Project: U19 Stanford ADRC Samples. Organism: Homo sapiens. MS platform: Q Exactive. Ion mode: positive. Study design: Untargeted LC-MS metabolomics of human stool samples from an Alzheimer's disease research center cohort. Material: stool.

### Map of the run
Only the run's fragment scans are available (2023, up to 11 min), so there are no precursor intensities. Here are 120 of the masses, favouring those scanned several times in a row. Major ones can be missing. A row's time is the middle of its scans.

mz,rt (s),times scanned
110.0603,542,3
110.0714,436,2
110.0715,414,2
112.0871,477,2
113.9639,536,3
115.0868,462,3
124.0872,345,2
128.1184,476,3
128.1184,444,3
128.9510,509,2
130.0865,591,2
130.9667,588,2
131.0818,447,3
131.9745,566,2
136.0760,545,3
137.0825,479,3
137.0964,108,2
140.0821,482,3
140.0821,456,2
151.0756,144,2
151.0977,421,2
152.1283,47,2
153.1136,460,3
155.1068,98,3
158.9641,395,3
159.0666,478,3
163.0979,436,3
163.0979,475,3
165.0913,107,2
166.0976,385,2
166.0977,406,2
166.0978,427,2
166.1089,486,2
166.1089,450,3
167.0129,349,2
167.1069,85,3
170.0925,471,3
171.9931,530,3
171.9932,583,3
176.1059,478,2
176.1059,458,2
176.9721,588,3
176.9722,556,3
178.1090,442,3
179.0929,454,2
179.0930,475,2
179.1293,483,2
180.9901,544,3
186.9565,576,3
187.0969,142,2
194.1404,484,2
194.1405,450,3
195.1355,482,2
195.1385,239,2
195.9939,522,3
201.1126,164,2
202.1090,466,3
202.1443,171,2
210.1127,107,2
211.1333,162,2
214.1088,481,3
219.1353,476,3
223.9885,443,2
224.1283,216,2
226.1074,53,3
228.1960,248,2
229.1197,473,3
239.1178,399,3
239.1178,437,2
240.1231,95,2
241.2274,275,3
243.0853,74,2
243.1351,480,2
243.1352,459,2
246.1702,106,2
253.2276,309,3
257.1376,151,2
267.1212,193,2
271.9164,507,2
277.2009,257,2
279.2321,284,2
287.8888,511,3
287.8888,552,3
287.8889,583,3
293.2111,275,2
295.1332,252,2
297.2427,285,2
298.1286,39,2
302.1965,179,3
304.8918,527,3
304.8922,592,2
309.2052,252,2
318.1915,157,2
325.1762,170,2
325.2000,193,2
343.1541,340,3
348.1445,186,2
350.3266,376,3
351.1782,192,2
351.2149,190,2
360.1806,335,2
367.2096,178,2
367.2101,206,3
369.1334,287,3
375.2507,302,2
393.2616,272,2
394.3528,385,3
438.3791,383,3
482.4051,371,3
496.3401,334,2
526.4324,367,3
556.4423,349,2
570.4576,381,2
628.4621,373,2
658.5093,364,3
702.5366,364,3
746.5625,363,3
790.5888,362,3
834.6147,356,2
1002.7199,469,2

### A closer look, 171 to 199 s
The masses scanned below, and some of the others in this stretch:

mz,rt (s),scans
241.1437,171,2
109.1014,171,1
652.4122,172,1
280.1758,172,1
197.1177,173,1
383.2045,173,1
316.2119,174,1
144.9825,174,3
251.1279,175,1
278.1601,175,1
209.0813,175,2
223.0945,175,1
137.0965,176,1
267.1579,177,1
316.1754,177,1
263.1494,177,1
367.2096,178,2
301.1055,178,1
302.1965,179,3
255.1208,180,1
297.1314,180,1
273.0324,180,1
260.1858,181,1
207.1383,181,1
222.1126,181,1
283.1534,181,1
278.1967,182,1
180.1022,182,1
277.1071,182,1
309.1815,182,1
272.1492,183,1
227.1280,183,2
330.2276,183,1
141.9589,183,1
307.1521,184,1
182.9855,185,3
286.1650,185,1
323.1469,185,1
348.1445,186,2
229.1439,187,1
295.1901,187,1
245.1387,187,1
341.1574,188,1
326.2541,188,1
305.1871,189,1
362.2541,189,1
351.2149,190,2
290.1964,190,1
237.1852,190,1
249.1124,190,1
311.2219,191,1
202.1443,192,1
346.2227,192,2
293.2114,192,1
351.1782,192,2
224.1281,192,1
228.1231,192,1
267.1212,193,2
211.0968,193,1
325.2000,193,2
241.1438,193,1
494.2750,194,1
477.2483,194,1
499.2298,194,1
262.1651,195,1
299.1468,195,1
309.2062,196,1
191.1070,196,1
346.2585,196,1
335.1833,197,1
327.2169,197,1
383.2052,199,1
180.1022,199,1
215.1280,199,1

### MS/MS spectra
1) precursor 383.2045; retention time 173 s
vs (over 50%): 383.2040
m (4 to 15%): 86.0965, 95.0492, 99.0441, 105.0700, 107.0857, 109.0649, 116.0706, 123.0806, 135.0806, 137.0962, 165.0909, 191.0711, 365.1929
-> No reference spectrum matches. Formula: undetermined. Low-mass fragments fit 137.0962 C9H13O+, 135.0806 C9H11O+, 123.0806 C8H11O+, 116.0706 C5H10NO2+, 109.0649 C7H9O+, 107.0857 C8H11+, 105.0700 C8H9+, 99.0441 C5H7O2+, 95.0492 C6H7O+, 86.0965 C5H12N+. Often a marker: 86.0965 (leucine or isoleucine immonium); isomers are possible.

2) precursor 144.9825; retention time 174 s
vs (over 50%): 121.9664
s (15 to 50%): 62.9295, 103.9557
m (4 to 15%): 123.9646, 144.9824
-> Reads as inorganic or metal-containing ion. Confidence 0.80.

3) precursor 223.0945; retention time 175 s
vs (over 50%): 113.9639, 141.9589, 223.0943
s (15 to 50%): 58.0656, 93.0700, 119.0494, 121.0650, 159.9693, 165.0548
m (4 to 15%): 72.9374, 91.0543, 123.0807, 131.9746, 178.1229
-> Ion C10H16NaO4+, likely [M+Na]+ of C10H16O4; structure open. Some main peaks are unassigned, so the spectrum may be mixed.

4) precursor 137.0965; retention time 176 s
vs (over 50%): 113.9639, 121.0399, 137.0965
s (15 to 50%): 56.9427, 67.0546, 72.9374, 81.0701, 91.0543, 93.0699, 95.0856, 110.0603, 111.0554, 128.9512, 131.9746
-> Tentative composition C9H13O+. Some main peaks are unassigned, so the spectrum may be mixed.

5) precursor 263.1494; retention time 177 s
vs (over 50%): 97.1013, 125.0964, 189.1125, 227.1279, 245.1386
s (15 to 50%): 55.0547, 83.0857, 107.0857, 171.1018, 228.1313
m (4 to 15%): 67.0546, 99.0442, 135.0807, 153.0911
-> [M+H]+ of C12H22O6. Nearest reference: MG 9:1;O2; the fit is partial. Class: monoacylglycerol.
Peak assignments:
- m/z 55.0547 C4H7+
- m/z 67.0546 C5H7+
- m/z 83.0857 C6H11+
- m/z 97.1013 C7H13+
- m/z 107.0857 C8H11+
- m/z 125.0964 C8H13O+
- m/z 135.0807 C9H11O+
- m/z 153.0911 C9H13O2+
- m/z 171.1018 C9H15O3+ (C3H8O3 lost)
- m/z 189.1125 C9H17O4+ (C3H6O2 lost)
- m/z 227.1279 C12H19O4+ (2 H2O lost)
- m/z 245.1386 C12H21O5+ (H2O lost)

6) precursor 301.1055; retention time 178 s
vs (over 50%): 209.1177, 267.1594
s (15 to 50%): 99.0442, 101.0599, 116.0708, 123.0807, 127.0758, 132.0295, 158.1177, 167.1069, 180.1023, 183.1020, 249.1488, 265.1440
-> Elutes with scan 5, and together they fit one molecule, C12H22O6, as [M+H]+ there and [M+K]+ here. Without that clue: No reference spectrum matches. Formula: undetermined. Low-mass fragments fit 158.1177 C8H16NO2+, 127.0758 C7H11O2+, 123.0807 C8H11O+, 116.0708 C5H10NO2+, 101.0599 C5H9O2+, 99.0442 C5H7O2+.

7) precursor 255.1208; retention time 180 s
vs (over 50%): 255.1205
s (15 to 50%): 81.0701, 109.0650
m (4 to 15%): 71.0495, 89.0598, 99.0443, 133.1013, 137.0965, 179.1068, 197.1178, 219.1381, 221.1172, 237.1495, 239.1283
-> Ion C11H20NaO5+, likely [M+Na]+ of C11H20O5; structure open. Confidence 0.79.
Peak assignments:
- m/z 71.0495 C4H7O+
- m/z 81.0701 C6H9+
- m/z 89.0598 C4H9O2+
- m/z 99.0443 C5H7O2+
- m/z 109.0650 C7H9O+
- m/z 133.1013 C10H13+
- m/z 137.0965 C9H13O+
- m/z 179.1068 C11H15O2+
- m/z 197.1178 C11H17O3+
- m/z 255.1205 precursor

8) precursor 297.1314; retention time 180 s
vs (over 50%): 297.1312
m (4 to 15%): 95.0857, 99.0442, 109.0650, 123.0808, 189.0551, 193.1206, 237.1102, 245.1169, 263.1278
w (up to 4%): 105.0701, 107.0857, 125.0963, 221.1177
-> Ion C13H22NaO6+, likely [M+Na]+ of C13H22O6; structure open. A better scan would help confirm this. Confidence 0.86.
Peak assignments:
- m/z 95.0857 C7H11+
- m/z 99.0442 C5H7O2+
- m/z 105.0701 C8H9+
- m/z 107.0857 C8H11+
- m/z 109.0650 C7H9O+
- m/z 123.0808 C8H11O+
- m/z 125.0963 C8H13O+
- m/z 193.1206 C10H18NaO2+
- m/z 221.1177 C13H17O3+
- m/z 237.1102 C11H18NaO4+ (C2H4O2 lost)
- m/z 297.1312 precursor

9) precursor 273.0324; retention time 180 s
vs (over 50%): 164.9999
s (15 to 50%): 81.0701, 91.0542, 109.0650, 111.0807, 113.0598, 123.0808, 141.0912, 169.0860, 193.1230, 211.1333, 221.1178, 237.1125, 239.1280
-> Tentative composition C10H15ClNaO3S+. Confidence 0.58.
Ranked candidates for C10H15ClO3S [M+Na]+:
- CC1(C)C2CCC1(CS(=O)(=O)Cl)C(=O)C2: 0.44
- none of these: 0.56
Peak assignments:
- m/z 81.0701 C6H9+
- m/z 91.0542 C7H7+
- m/z 109.0650 C7H9O+
- m/z 111.0807 C7H11O+
- m/z 113.0598 C6H9O2+
- m/z 123.0808 C8H11O+
- m/z 141.0912 C8H13O2+
- m/z 169.0860 C9H13O3+

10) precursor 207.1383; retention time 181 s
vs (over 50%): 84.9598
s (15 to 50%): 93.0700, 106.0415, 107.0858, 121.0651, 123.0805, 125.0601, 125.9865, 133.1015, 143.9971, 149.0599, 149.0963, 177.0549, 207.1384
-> Ion C13H19O2+, likely [M+H]+ of C13H18O2; structure open. Confidence 0.84.
Peak assignments:
- m/z 93.0700 C7H9+
- m/z 106.0415 C7H6O+•
- m/z 107.0858 C8H11+
- m/z 121.0651 C8H9O+ (C5H10O lost)
- m/z 123.0805 C8H11O+ (C5H8O lost)
- m/z 125.0601 C7H9O2+ (C6H10 lost)
- m/z 133.1015 C10H13+ (C3H6O2 lost)
- m/z 149.0599 C9H9O2+ (C4H10 lost)
- m/z 149.0963 C10H13O+ (C3H6O lost)
- m/z 207.1384 precursor

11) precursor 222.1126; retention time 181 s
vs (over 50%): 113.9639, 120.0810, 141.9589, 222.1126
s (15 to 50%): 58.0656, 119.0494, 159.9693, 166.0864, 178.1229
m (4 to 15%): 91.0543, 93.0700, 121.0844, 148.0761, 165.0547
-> [M+H]+ of C12H15NO3; best candidate, uncertain: 3-phenyl-2-(propanoylamino)propanoic acid, CCC(=O)NC(Cc1ccccc1)C(=O)O. Confidence 0.64. Class: Carboxylic acids and derivatives.
Ranked candidates for C12H15NO3 [M+H]+:
- 3-phenyl-2-(propanoylamino)propanoic acid, CCC(=O)NC(Cc1ccccc1)C(=O)O: 0.64
- none of these: 0.36
Peak assignments:
- m/z 58.0656 C3H8N+
- m/z 91.0543 C7H7+
- m/z 93.0700 C7H9+
- m/z 119.0494 C8H7O+
- m/z 120.0810 C8H10N+
- m/z 148.0761 C9H10NO+ (C3H6O2 lost)
- m/z 165.0547 C9H9O3+ (C3H7N lost)
- m/z 166.0864 C9H12NO2+ (C3H4O lost)
- m/z 178.1229 C11H16NO+ (CO2 lost)
- m/z 222.1126 precursor

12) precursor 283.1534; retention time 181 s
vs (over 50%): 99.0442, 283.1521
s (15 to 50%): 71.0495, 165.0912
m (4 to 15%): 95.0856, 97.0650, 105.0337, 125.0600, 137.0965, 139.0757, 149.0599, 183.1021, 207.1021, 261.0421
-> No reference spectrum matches. Tentative formulas, best first: C15H23O5+ 0.85. Assuming C15H23O5+: assigned product ions: 207.1021 C12H15O3+, 183.1021 C10H15O3+, 165.0912 C10H13O2+, 149.0599 C9H9O2+, 139.0757 C8H11O2+, 137.0965 C9H13O+, 125.0600 C7H9O2+, 105.0337 C7H5O+, 99.0442 C5H7O2+, 97.0650 C6H9O+, 95.0856 C7H11+, 71.0495 C4H7O+. Losses from the precursor: C6H10O4 to 137.0965.

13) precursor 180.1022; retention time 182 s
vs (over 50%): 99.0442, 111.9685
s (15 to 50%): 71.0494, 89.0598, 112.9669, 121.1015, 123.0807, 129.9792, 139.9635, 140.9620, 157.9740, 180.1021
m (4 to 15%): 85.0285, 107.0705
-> Tentative composition C10H14NO2+. Some main peaks are unassigned, so the spectrum may be mixed.

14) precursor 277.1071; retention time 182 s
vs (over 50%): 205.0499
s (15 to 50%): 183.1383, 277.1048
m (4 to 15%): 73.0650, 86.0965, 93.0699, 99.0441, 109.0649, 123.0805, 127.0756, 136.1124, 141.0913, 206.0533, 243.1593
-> Composition C15H17O5+; not identified further. A better scan would help confirm this. Confidence 0.94.
Peak assignments:
- m/z 73.0650 C4H9O+
- m/z 93.0699 C7H9+
- m/z 99.0441 C5H7O2+
- m/z 109.0649 C7H9O+
- m/z 123.0805 C8H11O+
- m/z 127.0756 C7H11O2+
- m/z 141.0913 C8H13O2+
- m/z 205.0499 C11H9O4+ (C4H8O lost)
- m/z 277.1048 precursor

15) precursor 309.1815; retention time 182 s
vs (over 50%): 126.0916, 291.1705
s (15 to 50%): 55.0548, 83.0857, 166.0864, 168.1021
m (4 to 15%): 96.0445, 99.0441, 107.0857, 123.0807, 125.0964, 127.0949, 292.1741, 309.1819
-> Ion C16H25N2O4+, likely [M+H]+ of C16H24N2O4; structure open. A better scan would help confirm this. Confidence 0.73.
Peak assignments:
- m/z 55.0548 C4H7+
- m/z 83.0857 C6H11+
- m/z 96.0445 C5H6NO+
- m/z 99.0441 C5H7O2+
- m/z 107.0857 C8H11+
- m/z 123.0807 C8H11O+
- m/z 125.0964 C8H13O+
- m/z 126.0916 C7H12NO+
- m/z 166.0864 C9H12NO2+
- m/z 168.1021 C9H14NO2+
- m/z 291.1705 C16H23N2O3+ (H2O lost)
- m/z 309.1819 precursor

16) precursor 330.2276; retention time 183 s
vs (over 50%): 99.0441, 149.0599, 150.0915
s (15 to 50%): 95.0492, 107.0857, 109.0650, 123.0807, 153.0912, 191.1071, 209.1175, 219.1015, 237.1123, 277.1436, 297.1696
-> Tentative composition C17H32NO5+. Confidence 0.83.
Peak assignments:
- m/z 95.0492 C6H7O+
- m/z 99.0441 C5H7O2+
- m/z 107.0857 C8H11+
- m/z 109.0650 C7H9O+
- m/z 123.0807 C8H11O+
- m/z 149.0599 C9H9O2+
- m/z 150.0915 C9H12NO+
- m/z 153.0912 C9H13O2+

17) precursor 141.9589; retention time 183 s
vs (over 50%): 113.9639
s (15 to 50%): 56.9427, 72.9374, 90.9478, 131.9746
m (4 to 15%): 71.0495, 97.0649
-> Reads as inorganic or metal-containing ion. Confidence 0.80.

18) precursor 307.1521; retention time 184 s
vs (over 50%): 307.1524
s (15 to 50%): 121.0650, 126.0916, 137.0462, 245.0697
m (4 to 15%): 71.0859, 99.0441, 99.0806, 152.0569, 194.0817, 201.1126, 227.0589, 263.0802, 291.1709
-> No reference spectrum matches. Formula: undetermined. Low-mass fragments fit 137.0462 C5H5N4O+, 126.0916 C7H12NO+, 121.0650 C8H9O+, 99.0806 C6H11O+, 99.0441 C5H7O2+, 71.0859 C5H11+.

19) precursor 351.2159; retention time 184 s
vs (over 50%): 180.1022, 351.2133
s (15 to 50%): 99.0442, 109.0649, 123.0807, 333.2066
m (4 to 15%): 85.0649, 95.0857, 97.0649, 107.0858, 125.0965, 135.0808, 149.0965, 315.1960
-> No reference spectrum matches. Formula: undetermined. Losses from the precursor: H2O to 333.2066, 2 H2O to 315.1960. Low-mass fragments fit 149.0965 C10H13O+, 135.0808 C9H11O+, 125.0965 C8H13O+, 123.0807 C8H11O+, 109.0649 C7H9O+, 107.0858 C8H11+, 99.0442 C5H7O2+, 97.0649 C6H9O+, 95.0857 C7H11+, 85.0649 C5H9O+.

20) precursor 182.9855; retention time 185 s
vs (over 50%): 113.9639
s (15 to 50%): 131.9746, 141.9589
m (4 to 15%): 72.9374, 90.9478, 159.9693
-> Reads as inorganic or metal-containing ion. Confidence 0.80.

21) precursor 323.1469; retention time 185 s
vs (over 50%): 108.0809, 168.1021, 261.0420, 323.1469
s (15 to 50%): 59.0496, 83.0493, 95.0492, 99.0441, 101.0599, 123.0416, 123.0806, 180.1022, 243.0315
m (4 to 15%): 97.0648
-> Composition C15H24NaO6+; not identified further. This ion alone may not settle the call.

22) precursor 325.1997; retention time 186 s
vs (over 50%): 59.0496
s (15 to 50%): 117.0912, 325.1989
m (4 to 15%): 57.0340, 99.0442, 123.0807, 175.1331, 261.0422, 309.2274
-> Tentative composition C18H29O5+. A better scan would help confirm this. Confidence 0.53.
Peak assignments:
- m/z 57.0340 C3H5O+
- m/z 59.0496 C3H7O+
- m/z 99.0442 C5H7O2+
- m/z 117.0912 C6H13O2+
- m/z 123.0807 C8H11O+
- m/z 175.1331 C9H19O3+
- m/z 325.1989 precursor

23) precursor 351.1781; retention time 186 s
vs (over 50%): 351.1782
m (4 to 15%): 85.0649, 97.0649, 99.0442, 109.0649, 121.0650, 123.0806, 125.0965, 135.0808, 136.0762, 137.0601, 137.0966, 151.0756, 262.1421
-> Ion C17H28NaO6+, likely [M+Na]+ of C17H28O6; structure open. A better scan would help confirm this. Confidence 0.75.
Peak assignments:
- m/z 85.0649 C5H9O+
- m/z 97.0649 C6H9O+
- m/z 99.0442 C5H7O2+
- m/z 109.0649 C7H9O+
- m/z 121.0650 C8H9O+
- m/z 123.0806 C8H11O+
- m/z 125.0965 C8H13O+
- m/z 135.0808 C9H11O+
- m/z 137.0601 C8H9O2+
- m/z 137.0966 C9H13O+
- m/z 151.0756 C9H11O2+
- m/z 351.1782 precursor

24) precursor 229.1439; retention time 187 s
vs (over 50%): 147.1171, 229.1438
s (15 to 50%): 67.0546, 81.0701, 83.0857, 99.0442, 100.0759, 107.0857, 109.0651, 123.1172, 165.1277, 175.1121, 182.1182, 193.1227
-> A weak lead: FA 12:2;O2, C12H20O4, [M+H]+. Confidence 0.57.
Peak assignments:
- m/z 67.0546 C5H7+
- m/z 81.0701 C6H9+
- m/z 83.0857 C6H11+
- m/z 99.0442 C5H7O2+
- m/z 107.0857 C8H11+
- m/z 109.0651 C7H9O+
- m/z 123.1172 C9H15+
- m/z 147.1171 C11H15+
- m/z 165.1277 C11H17O+ (CH2O2 + H2O lost)
- m/z 175.1121 C12H15O+ (3 H2O lost)
- m/z 193.1227 C12H17O2+ (2 H2O lost)
- m/z 229.1438 precursor

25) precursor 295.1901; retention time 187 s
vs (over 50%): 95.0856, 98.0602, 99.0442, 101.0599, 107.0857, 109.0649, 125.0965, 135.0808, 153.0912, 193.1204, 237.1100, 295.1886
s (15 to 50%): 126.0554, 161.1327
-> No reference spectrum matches. Formula: undetermined. Low-mass fragments fit 161.1327 C12H17+, 135.0808 C9H11O+, 125.0965 C8H13O+, 109.0649 C7H9O+, 107.0857 C8H11+, 101.0599 C5H9O2+, 99.0442 C5H7O2+, 95.0856 C7H11+.

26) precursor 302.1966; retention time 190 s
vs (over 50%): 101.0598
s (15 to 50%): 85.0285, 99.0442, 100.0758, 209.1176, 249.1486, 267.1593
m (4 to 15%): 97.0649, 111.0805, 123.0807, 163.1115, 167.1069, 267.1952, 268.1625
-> Composition C15H28NO5+; not identified further. Confidence 0.99.
Peak assignments:
- m/z 85.0285 C4H5O2+
- m/z 97.0649 C6H9O+
- m/z 99.0442 C5H7O2+
- m/z 101.0598 C5H9O2+
- m/z 111.0805 C7H11O+
- m/z 123.0807 C8H11O+
- m/z 163.1115 C11H15O+
- m/z 167.1069 C10H15O2+
- m/z 209.1176 C12H17O3+
- m/z 249.1486 C15H21O3+ (2 H2O + NH3 lost)
- m/z 267.1593 C15H23O4+ (H2O + NH3 lost)

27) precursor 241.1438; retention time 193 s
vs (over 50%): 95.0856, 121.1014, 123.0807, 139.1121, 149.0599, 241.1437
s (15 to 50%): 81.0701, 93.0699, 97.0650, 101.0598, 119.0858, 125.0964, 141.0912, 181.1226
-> Composition C13H21O4+; not identified further. Confidence 0.99.
Peak assignments:
- m/z 81.0701 C6H9+
- m/z 93.0699 C7H9+
- m/z 95.0856 C7H11+
- m/z 97.0650 C6H9O+
- m/z 101.0598 C5H9O2+
- m/z 119.0858 C9H11+
- m/z 121.1014 C9H13+
- m/z 123.0807 C8H11O+
- m/z 125.0964 C8H13O+
- m/z 139.1121 C9H15O+
- m/z 141.0912 C8H13O2+
- m/z 181.1226 C11H17O2+ (C2H4O2 lost)
- m/z 241.1437 precursor

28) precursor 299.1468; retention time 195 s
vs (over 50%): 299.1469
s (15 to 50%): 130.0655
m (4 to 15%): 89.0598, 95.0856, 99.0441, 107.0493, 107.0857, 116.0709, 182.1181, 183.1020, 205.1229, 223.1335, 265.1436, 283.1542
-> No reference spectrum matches. Formula: undetermined. Low-mass fragments fit 130.0655 C9H8N+, 116.0709 C5H10NO2+, 107.0857 C8H11+, 107.0493 C7H7O+, 99.0441 C5H7O2+, 95.0856 C7H11+, 89.0598 C4H9O2+. Often a marker: 130.0655 (indole methylene), 89.0598 (polyethylene glycol unit); isomers are possible.

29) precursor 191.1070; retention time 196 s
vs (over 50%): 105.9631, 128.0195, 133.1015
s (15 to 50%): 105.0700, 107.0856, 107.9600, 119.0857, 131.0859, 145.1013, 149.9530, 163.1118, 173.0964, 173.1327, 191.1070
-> Composition C12H15O2+; not identified further. A better scan would help confirm this.

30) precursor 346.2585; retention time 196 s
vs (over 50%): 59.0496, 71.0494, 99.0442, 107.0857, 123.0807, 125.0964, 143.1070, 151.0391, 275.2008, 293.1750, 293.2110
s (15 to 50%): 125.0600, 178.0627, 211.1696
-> Tentative composition C18H36NO5+. Confidence 0.80.
Peak assignments:
- m/z 59.0496 C3H7O+
- m/z 71.0494 C4H7O+
- m/z 99.0442 C5H7O2+
- m/z 107.0857 C8H11+
- m/z 123.0807 C8H11O+
- m/z 125.0600 C7H9O2+
- m/z 125.0964 C8H13O+
- m/z 143.1070 C8H15O2+
- m/z 151.0391 C8H7O3+
- m/z 211.1696 C13H23O2+
- m/z 275.2008 C18H27O2+
- m/z 293.2110 C18H29O3+ (2 H2O + NH3 lost)

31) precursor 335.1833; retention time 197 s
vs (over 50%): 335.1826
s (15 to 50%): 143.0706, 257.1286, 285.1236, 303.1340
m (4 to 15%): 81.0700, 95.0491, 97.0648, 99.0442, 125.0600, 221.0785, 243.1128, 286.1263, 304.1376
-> Tentative composition C17H28NaO5+. This ion alone may not settle the call.

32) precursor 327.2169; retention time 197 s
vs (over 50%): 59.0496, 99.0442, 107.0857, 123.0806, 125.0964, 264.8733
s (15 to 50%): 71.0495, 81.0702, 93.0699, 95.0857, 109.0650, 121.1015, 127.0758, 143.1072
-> Ion C18H31O5+, likely [M+H]+ of C18H30O5; structure open. Confidence 0.82.
Peak assignments:
- m/z 59.0496 C3H7O+
- m/z 71.0495 C4H7O+
- m/z 81.0702 C6H9+
- m/z 93.0699 C7H9+
- m/z 95.0857 C7H11+
- m/z 99.0442 C5H7O2+
- m/z 107.0857 C8H11+
- m/z 109.0650 C7H9O+
- m/z 121.1015 C9H13+
- m/z 123.0806 C8H11O+
- m/z 125.0964 C8H13O+
- m/z 127.0758 C7H11O2+
- m/z 143.1072 C8H15O2+

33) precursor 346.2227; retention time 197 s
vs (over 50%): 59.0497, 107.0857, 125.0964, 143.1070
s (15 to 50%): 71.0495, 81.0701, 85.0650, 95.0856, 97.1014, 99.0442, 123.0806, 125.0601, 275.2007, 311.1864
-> Appears at about the same time as scan 23, and the two masses fit one molecule, C17H28O6, as [M+Na]+ there and [M+NH4]+ here. That would make the ion C17H32NO6+.
Peak assignments:
- m/z 59.0497 C3H7O+
- m/z 71.0495 C4H7O+
- m/z 81.0701 C6H9+
- m/z 85.0650 C5H9O+
- m/z 95.0856 C7H11+
- m/z 97.1014 C7H13+
- m/z 99.0442 C5H7O2+
- m/z 107.0857 C8H11+
- m/z 123.0806 C8H11O+
- m/z 125.0601 C7H9O2+
- m/z 125.0964 C8H13O+
- m/z 143.1070 C8H15O2+
- m/z 311.1864 C17H27O5+ (H2O + NH3 lost)

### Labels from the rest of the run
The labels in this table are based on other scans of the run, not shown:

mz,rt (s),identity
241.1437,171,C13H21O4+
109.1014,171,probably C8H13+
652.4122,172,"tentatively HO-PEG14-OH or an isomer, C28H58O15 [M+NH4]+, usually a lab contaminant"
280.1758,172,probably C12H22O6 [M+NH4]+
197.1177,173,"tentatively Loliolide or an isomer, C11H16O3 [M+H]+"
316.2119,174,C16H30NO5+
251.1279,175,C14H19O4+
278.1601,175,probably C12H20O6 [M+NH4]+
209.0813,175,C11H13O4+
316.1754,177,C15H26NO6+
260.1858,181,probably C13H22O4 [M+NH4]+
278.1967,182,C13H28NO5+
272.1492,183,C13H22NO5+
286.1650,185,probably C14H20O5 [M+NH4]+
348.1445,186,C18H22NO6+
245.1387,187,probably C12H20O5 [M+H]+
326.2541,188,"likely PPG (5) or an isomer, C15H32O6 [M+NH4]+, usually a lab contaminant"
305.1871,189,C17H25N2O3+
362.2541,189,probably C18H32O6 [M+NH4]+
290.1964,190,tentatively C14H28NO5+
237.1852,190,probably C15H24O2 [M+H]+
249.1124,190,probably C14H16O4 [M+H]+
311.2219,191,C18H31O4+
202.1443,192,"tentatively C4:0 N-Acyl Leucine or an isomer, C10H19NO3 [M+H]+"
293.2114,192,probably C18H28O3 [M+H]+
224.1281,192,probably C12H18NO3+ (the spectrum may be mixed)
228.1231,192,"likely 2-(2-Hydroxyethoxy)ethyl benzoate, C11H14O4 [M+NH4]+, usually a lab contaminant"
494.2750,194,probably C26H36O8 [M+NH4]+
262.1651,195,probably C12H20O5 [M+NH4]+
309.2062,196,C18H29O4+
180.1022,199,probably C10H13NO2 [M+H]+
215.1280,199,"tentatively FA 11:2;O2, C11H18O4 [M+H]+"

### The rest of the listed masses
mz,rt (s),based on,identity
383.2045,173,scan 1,no label
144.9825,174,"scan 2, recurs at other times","probably an inorganic or metal-containing ion (perhaps background, or a peak's tail)"
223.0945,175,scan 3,probably C10H16O4 [M+Na]+ (the spectrum may be mixed)
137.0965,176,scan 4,tentatively C9H13O+ (the spectrum may be mixed)
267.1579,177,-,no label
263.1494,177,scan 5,"tentatively MG 9:1;O2 or an isomer, C12H22O6 [M+H]+"
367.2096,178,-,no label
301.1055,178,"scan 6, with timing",probably [M+K]+ of the molecule that gives 263.1494 (tentatively MG 9:1;O2 or an isomer)
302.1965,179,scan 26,C15H28NO5+
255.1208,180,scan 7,probably C11H20O5 [M+Na]+
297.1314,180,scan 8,probably C13H22O6 [M+Na]+
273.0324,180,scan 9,tentatively C10H15ClNaO3S+
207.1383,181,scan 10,probably C13H18O2 [M+H]+
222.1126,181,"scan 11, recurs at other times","tentatively 3-phenyl-2-(propanoylamino)propanoic acid, C12H15NO3 [M+H]+ (perhaps background, or a peak's tail)"
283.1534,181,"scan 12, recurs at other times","no label (perhaps background, or a peak's tail)"
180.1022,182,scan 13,tentatively C10H14NO2+ (the spectrum may be mixed)
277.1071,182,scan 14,probably C15H17O5+
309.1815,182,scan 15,probably C16H24N2O4 [M+H]+
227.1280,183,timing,probably [M+H-H2O]+ of the molecule that gives 245.1387 (C12H20O5)
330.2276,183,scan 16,tentatively C17H32NO5+
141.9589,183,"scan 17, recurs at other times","probably an inorganic or metal-containing ion (perhaps background, or a peak's tail)"
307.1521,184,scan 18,no label
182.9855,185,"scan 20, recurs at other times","probably an inorganic or metal-containing ion (perhaps background, or a peak's tail)"
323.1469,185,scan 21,probably C15H24NaO6+
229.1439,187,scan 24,"tentatively FA 12:2;O2, C12H20O4 [M+H]+"
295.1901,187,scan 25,no label
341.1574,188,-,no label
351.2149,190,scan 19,no label
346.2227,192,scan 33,probably C17H28O6 [M+NH4]+
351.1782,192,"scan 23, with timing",probably [M+Na]+ of the molecule that gives 346.2227 (C17H28O6)
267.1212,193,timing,probably [M+Na]+ of the molecule that gives 262.1651 (C12H20O5)
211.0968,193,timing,"probably [M+H]+ of the molecule that gives 228.1231 (likely 2-(2-Hydroxyethoxy)ethyl benzoate), usually a lab contaminant"
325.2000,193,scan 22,tentatively C18H29O5+
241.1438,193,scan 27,C13H21O4+
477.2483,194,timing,probably [M+H]+ of the molecule that gives 494.2750 (C26H36O8)
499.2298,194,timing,probably [M+Na]+ of the molecule that gives 494.2750 (C26H36O8)
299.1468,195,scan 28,no label
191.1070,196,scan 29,probably C12H15O2+
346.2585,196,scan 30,tentatively C18H36NO5+
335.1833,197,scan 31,tentatively C17H28NaO5+
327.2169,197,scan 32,probably C18H30O5 [M+H]+
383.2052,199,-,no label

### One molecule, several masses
- At 177 s, 2 masses probably come from one molecule, tentatively MG 9:1;O2 or an isomer (C12H22O6): 263.1494 [M+H]+ and 301.1055 [M+K]+.
- At 187 s, 2 masses probably come from one molecule, C12H20O5: 245.1387 [M+H]+ and 227.1280 [M+H-H2O]+.
- At 192 s, 2 masses probably come from one molecule, C17H28O6: 346.2227 [M+NH4]+ and 351.1782 [M+Na]+.
- At 192 s, 2 masses probably come from one molecule, likely 2-(2-Hydroxyethoxy)ethyl benzoate (C11H14O4), usually a lab contaminant: 228.1231 [M+NH4]+ and 211.0968 [M+H]+.
- At 194 s, 3 masses probably come from one molecule, C26H36O8: 494.2750 [M+NH4]+, 477.2483 [M+H]+ and 499.2298 [M+Na]+.
- At 195 s, 2 masses probably come from one molecule, C12H20O5: 262.1651 [M+NH4]+ and 267.1212 [M+Na]+.